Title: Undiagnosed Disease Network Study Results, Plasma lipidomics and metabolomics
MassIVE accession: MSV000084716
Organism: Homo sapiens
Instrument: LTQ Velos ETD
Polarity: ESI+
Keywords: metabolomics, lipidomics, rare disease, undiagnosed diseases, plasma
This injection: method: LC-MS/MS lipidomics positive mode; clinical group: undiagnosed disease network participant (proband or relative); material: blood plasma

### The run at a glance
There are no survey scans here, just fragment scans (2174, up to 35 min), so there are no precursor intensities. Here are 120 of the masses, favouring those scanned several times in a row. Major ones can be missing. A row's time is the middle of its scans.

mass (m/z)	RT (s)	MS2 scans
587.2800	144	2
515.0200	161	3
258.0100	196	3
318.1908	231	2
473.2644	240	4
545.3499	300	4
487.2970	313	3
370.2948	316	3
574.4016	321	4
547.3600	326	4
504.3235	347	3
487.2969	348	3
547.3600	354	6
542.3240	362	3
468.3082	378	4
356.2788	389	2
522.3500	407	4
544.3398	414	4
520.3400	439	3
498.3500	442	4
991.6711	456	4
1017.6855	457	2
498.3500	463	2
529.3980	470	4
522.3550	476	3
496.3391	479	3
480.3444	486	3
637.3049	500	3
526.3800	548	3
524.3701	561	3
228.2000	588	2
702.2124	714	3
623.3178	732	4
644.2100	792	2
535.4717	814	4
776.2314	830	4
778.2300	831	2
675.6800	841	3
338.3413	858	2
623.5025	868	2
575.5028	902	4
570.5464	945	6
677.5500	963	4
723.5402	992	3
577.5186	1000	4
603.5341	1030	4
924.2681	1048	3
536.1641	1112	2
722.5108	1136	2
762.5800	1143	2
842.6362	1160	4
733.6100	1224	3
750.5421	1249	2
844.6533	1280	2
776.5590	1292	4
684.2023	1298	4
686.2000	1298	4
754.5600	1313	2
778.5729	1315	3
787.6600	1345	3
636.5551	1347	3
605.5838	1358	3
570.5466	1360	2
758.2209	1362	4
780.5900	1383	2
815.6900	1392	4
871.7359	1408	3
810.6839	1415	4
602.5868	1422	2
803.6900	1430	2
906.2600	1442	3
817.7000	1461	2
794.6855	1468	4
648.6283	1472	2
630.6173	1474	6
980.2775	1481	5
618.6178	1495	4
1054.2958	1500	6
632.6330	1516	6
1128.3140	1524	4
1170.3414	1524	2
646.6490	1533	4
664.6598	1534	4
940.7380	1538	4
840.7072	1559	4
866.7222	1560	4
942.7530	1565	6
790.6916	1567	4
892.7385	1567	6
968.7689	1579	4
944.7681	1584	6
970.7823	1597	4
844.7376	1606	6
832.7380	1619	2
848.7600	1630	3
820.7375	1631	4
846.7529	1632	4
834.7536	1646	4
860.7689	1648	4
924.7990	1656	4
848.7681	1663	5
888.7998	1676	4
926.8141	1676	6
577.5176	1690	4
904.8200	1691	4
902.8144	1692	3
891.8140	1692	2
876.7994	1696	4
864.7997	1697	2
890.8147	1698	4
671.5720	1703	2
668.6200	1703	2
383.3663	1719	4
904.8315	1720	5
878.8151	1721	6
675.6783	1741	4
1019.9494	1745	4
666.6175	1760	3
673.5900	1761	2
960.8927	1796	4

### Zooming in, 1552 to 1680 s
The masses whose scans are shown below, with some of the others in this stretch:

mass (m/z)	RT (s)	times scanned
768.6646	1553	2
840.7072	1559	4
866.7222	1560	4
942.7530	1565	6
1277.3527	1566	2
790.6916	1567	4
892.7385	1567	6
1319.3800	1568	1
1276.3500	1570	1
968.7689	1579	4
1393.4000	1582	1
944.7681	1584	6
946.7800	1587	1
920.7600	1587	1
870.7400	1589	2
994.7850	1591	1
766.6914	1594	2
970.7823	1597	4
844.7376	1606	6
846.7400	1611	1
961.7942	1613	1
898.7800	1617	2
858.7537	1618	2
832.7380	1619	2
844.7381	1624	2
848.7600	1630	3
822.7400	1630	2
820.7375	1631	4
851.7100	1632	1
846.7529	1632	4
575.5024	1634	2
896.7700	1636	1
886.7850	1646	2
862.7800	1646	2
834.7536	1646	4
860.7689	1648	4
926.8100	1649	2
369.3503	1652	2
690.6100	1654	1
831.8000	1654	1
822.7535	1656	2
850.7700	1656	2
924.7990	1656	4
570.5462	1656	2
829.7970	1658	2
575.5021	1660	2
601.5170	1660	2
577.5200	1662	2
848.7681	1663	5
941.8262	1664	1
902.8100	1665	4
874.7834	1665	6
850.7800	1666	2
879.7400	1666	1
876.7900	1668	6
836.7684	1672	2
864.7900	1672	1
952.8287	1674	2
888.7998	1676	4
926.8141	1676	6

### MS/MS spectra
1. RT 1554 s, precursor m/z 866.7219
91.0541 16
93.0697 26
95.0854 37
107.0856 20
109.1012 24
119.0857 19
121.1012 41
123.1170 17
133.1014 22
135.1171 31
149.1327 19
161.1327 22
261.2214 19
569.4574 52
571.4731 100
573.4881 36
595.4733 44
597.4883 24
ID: Lipid: TG 52:7 (C55H92O6, [M+NH4]+).
Fragment ions:
- 91.0541 C7H7+
- 93.0697 C7H9+
- 95.0854 C7H11+
- 107.0856 C8H11+
- 109.1012 C8H13+
- 119.0857 C9H11+
- 121.1012 C9H13+
- 123.1170 C9H15+
- 133.1014 C10H13+
- 135.1171 C10H15+
- 149.1327 C11H17+
- 161.1327 C12H17+
- 261.2214 C18H29O+
- 569.4574 C37H61O4+
- 571.4731 C37H63O4+
- 573.4881 C37H65O4+
- 595.4733 C39H63O4+
- 597.4883 C39H65O4+

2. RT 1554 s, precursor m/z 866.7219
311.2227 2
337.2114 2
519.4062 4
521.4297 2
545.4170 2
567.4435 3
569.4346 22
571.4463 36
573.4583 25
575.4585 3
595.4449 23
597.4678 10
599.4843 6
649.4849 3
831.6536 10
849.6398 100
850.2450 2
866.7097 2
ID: Ion formula C55H96NO6+; adduct and structure open. This scan alone may not settle the call. Much of the strong signal is not assigned to this ion.

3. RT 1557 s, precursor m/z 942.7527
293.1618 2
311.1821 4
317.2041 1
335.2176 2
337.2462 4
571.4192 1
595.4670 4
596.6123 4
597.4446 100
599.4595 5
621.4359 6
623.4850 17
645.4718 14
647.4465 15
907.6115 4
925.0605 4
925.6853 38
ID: Ion formula probably C61H100NO6+. This scan alone may not settle the call.

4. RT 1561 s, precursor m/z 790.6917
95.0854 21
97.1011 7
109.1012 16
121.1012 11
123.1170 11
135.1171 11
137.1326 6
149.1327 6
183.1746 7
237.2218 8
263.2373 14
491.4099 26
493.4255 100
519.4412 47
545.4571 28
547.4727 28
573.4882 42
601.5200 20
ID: Lipid: TG 46:3 (C49H88O6, [M+NH4]+).
Fragment ions:
- 95.0854 C7H11+
- 97.1011 C7H13+
- 109.1012 C8H13+
- 121.1012 C9H13+
- 123.1170 C9H15+
- 135.1171 C10H15+
- 137.1326 C10H17+
- 149.1327 C11H17+
- 183.1746 C12H23O+
- 237.2218 C16H29O+
- 263.2373 C18H31O+
- 491.4099 C31H55O4+
- 493.4255 C31H57O4+
- 519.4412 C33H59O4+
- 545.4571 C35H61O4+
- 547.4727 C35H63O4+
- 573.4882 C37H65O4+
- 601.5200 C39H69O4+

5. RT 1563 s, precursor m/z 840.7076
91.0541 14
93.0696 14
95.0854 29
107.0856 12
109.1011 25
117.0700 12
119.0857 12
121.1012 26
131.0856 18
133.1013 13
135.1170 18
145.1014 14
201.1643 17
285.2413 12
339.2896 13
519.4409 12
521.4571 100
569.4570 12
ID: Likely formula C53H90O6 ([M+NH4]+, ion C53H94NO6+). Likely class: Glycerolipids.
Fragment ions:
- 91.0541 C7H7+
- 93.0696 C7H9+
- 95.0854 C7H11+
- 107.0856 C8H11+
- 109.1011 C8H13+
- 117.0700 C9H9+
- 119.0857 C9H11+
- 121.1012 C9H13+
- 131.0856 C10H11+
- 133.1013 C10H13+
- 135.1170 C10H15+
- 145.1014 C11H13+
- 201.1643 C15H21+
- 339.2896 C21H39O3+
- 519.4409 C33H59O4+
- 521.4571 C33H61O4+
- 569.4570 C37H61O4+

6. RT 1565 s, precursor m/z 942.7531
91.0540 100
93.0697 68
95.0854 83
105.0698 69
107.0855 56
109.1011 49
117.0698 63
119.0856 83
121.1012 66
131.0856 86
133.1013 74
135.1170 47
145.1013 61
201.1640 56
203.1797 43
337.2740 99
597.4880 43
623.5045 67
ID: triacylglycerol; TG 58:11; C61H96O6; [M+NH4]+.
Fragment ions:
- 91.0540 C7H7+
- 93.0697 C7H9+
- 95.0854 C7H11+
- 105.0698 C8H9+
- 107.0855 C8H11+
- 109.1011 C8H13+
- 117.0698 C9H9+
- 119.0856 C9H11+
- 121.1012 C9H13+
- 131.0856 C10H11+
- 133.1013 C10H13+
- 135.1170 C10H15+
- 145.1013 C11H13+
- 201.1640 C15H21+
- 203.1797 C15H23+
- 337.2740 C21H37O3+
- 597.4880 C39H65O4+
- 623.5045 C41H67O4+

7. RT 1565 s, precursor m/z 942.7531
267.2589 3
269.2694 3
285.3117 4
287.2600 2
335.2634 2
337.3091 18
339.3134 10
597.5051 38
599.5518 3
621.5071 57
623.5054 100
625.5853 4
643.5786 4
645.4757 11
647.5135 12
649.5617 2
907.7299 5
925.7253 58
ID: Ion formula probably C61H100NO6+.
Fragment ions:
- 337.3091 C22H41O2+
- 597.5051 C43H65O+
- 621.5071 C38H69O6+
- 623.5054 C41H67O4+
- 645.4757 C42H63NO4+•
- 647.5135 C39H69NO6+•
- 925.7253 C61H97O6+

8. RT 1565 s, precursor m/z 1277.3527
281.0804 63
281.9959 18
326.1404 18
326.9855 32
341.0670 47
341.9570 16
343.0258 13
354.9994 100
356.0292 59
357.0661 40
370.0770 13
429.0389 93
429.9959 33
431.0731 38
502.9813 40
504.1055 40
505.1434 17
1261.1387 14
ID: Likely siloxane background ion. This scan alone may not settle the call.

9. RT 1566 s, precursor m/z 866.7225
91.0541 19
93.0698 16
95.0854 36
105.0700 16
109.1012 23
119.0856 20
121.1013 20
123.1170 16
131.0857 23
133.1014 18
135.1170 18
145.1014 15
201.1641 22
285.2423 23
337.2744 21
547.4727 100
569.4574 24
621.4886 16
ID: [M+NH4]+ of TG 52:7, C55H92O6 (rule-based lipid annotation).
Fragment ions:
- 91.0541 C7H7+
- 93.0698 C7H9+
- 95.0854 C7H11+
- 105.0700 C8H9+
- 109.1012 C8H13+
- 119.0856 C9H11+
- 121.1013 C9H13+
- 123.1170 C9H15+
- 131.0857 C10H11+
- 133.1014 C10H13+
- 135.1170 C10H15+
- 145.1014 C11H13+
- 201.1641 C15H21+
- 285.2423 C17H33O3+
- 337.2744 C21H37O3+
- 547.4727 C35H63O4+
- 569.4574 C37H61O4+
- 621.4886 C41H65O4+

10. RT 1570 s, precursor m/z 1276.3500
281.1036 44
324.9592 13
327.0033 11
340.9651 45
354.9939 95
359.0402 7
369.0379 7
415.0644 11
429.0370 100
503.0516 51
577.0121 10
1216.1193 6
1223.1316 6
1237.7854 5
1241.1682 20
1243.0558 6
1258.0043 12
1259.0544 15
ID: Likely siloxane background ion. This scan alone may not settle the call.

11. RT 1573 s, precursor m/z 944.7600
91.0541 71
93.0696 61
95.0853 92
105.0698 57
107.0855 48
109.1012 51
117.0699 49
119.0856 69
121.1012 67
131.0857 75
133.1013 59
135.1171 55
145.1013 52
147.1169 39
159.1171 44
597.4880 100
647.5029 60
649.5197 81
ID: Ion formula probably C61H100NO6+.

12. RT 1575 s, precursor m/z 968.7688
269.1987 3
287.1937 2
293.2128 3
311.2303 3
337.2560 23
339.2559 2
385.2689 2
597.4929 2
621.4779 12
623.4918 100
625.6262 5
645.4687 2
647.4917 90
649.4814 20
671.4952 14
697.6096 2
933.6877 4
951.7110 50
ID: Ion formula C63H102NO6+; adduct and structure open. This scan alone may not settle the call.
Fragment ions:
- 621.4779 C40H63NO4+•
- 623.4918 C40H65NO4+•
- 625.6262 C44H81O+
- 647.4917 C42H65NO4+•
- 649.4814 C42H65O5+

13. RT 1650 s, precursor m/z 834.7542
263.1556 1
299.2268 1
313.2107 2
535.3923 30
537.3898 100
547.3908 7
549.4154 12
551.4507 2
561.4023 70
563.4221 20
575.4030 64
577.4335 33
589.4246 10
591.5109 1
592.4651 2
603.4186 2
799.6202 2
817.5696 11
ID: Ion formula C52H100NO6+; adduct and structure open. This scan alone may not settle the call. Much of the strong signal is not assigned to this ion.

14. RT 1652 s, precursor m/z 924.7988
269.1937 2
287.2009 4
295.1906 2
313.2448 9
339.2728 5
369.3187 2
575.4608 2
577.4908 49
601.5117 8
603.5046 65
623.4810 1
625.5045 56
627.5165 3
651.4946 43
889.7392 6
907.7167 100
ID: Ion formula C59H106NO6+; adduct and structure open. This scan alone may not settle the call. Much of the strong signal is not assigned to this ion.

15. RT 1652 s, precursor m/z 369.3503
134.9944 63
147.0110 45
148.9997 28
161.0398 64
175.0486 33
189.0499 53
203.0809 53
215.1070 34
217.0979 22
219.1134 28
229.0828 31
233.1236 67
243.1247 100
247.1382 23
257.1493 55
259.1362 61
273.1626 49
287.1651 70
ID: Ion formula C27H45+; adduct and structure open. This scan alone may not settle the call. Much of the strong signal is not assigned to this ion.

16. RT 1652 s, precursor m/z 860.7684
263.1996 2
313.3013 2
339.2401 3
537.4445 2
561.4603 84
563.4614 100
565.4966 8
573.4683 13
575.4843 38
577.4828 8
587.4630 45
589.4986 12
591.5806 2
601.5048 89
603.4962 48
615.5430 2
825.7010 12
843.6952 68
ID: Ion formula probably C54H102NO6+. Much of the strong signal is not assigned to this ion.

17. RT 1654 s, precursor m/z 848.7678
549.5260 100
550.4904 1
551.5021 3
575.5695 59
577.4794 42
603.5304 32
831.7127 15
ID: Ion formula probably C53H102NO6+.

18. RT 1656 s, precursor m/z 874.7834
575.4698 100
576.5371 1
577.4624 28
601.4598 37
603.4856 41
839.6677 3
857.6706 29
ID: Ion formula C55H104NO6+; adduct and structure open. This scan alone may not settle the call.

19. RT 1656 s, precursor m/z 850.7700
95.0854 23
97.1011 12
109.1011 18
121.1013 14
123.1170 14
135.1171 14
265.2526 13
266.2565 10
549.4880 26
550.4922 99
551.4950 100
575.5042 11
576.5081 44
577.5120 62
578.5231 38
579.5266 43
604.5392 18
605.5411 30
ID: By mass alone: 135.1171 C10H15+, 123.1170 C9H15+, 121.1013 C9H13+, 109.1011 C8H13+, 97.1011 C7H13+, 95.0854 C7H11+. Formula: undetermined. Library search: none.

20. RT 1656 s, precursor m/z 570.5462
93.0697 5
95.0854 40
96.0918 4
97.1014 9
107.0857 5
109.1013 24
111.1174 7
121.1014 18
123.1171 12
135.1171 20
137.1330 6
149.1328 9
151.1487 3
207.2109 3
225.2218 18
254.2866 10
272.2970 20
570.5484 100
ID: Tentative formulas, best first: C35H72NO4+, score 0.55. Under C35H72NO4+: fragment formulas: 225.2218 C15H29O+, 207.2109 C15H27+, 151.1487 C11H19+, 149.1328 C11H17+, 137.1330 C10H17+, 135.1171 C10H15+, 123.1171 C9H15+, 121.1014 C9H13+, 111.1174 C8H15+, 109.1013 C8H13+, 107.0857 C8H11+, 97.1014 C7H13+, 95.0854 C7H11+, 93.0697 C7H9+. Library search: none.

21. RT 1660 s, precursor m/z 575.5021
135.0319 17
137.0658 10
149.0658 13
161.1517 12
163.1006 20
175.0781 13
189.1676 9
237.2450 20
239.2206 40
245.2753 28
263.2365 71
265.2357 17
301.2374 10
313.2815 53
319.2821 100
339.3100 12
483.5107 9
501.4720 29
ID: Ion formula C37H67O4+; adduct and structure open. This scan alone may not settle the call. Much of the strong signal is not assigned to this ion.

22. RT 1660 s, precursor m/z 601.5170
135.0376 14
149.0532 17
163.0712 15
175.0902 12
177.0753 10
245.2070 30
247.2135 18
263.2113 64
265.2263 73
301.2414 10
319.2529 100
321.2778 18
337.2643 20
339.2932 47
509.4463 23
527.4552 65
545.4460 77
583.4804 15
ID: Ion formula probably C39H69O4+. This scan alone may not settle the call. Much of the strong signal is not assigned to this ion.

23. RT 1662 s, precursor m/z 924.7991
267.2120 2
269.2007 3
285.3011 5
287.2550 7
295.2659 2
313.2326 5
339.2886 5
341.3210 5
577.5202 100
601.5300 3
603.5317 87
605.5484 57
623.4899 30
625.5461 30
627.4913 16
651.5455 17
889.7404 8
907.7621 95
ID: Ion formula C59H106NO6+; adduct and structure open.

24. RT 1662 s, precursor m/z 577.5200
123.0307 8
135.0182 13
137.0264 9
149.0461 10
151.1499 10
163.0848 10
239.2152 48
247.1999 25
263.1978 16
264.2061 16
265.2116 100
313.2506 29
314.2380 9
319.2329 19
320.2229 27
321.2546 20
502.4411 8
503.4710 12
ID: Ion formula C37H69O4+; adduct and structure open. This scan alone may not settle the call. Much of the strong signal is not assigned to this ion.

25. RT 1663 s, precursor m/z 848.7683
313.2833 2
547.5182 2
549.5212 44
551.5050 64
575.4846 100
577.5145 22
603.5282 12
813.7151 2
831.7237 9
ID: Ion formula C53H102NO6+; adduct and structure open. This scan alone may not settle the call.

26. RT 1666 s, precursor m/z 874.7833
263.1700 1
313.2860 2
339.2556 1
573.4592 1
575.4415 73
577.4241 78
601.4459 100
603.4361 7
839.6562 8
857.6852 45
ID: Ion formula C55H104NO6+; adduct and structure open. This scan alone may not settle the call. Much of the strong signal is not assigned to this ion.

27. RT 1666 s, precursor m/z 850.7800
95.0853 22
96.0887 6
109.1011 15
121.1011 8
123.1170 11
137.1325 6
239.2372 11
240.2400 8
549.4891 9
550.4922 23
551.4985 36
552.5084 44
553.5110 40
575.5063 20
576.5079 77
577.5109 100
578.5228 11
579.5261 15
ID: By mass alone: 137.1325 C10H17+, 123.1170 C9H15+, 121.1011 C9H13+, 109.1011 C8H13+, 95.0853 C7H11+. Formula: undetermined. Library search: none.

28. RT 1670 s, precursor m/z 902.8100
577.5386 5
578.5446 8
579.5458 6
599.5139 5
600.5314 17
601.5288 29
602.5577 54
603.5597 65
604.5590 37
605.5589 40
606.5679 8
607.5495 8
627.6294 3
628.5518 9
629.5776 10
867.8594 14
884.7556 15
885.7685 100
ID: Ion formula probably C57H106NO6+. The selected precursor is its M+2 isotope peak.

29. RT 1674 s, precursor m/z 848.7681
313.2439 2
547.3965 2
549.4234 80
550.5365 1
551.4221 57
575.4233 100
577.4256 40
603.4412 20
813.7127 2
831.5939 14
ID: Ion formula C53H102NO6+; adduct and structure open. This scan alone may not settle the call. Much of the strong signal is not assigned to this ion.

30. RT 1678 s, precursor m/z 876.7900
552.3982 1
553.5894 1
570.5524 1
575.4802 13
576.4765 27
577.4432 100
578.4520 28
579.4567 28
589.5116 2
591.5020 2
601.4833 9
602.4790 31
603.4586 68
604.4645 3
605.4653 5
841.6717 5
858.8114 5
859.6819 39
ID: Ion formula C55H104NO6+; adduct and structure open. The selected precursor is its M+2 isotope peak.

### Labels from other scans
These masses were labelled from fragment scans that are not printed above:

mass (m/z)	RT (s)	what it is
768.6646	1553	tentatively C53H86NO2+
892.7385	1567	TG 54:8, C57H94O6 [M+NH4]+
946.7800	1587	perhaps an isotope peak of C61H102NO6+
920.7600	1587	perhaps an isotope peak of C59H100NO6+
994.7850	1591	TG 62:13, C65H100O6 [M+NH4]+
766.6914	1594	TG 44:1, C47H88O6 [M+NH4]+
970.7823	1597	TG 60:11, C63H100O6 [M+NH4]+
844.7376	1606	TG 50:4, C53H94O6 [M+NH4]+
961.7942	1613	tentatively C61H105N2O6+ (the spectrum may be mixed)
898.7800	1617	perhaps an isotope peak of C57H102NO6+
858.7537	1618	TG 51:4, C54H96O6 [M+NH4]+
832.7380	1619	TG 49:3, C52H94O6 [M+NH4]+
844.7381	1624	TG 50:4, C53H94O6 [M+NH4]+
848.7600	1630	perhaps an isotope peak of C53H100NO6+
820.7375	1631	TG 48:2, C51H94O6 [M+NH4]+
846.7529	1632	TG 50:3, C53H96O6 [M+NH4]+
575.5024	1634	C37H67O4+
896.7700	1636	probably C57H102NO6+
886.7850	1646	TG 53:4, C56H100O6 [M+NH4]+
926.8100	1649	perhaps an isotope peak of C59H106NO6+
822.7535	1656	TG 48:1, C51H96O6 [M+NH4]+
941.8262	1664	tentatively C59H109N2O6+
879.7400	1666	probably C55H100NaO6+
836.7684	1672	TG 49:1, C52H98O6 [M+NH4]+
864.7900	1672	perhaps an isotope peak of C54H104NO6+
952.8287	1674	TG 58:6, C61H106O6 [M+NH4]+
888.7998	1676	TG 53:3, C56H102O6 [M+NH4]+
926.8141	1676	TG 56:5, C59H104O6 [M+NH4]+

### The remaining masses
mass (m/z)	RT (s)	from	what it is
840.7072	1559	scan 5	probably C53H90O6 [M+NH4]+
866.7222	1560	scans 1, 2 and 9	TG 52:7, C55H92O6 [M+NH4]+
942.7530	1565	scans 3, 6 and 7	TG 58:11, C61H96O6 [M+NH4]+
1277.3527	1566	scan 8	probably a siloxane background ion
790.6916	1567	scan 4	TG 46:3, C49H88O6 [M+NH4]+
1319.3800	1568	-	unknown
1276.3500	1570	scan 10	probably a siloxane background ion
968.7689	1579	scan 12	probably C63H102NO6+
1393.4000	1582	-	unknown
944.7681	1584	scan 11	perhaps an isotope peak of C61H100NO6+
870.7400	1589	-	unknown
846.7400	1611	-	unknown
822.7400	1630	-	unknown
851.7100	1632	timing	probably [M+Na]+ of the molecule that gives 846.7529 (TG 50:3)
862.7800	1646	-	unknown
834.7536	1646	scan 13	probably C52H100NO6+ (the spectrum may be mixed)
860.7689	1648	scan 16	tentatively C54H102NO6+ (the spectrum may be mixed)
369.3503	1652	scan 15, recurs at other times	probably C27H45+ (the spectrum may be mixed) (perhaps background, or a peak's tail)
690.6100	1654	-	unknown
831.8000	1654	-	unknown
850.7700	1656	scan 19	unknown
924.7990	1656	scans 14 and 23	probably C59H106NO6+ (the spectrum may be mixed)
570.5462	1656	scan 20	unknown
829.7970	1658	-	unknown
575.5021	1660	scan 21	probably C37H67O4+ (the spectrum may be mixed)
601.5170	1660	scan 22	tentatively C39H69O4+ (the spectrum may be mixed)
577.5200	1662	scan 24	probably C37H69O4+ (the spectrum may be mixed)
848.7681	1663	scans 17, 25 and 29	tentatively C53H102NO6+
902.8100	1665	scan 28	perhaps an isotope peak of C57H106NO6+
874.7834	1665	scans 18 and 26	probably C55H104NO6+
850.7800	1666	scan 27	unknown
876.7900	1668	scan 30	perhaps an isotope peak of C55H104NO6+

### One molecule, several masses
- At 1632 s, 2 masses probably come from one molecule, TG 50:3 (C53H96O6): 846.7529 [M+NH4]+ and 851.7100 [M+Na]+.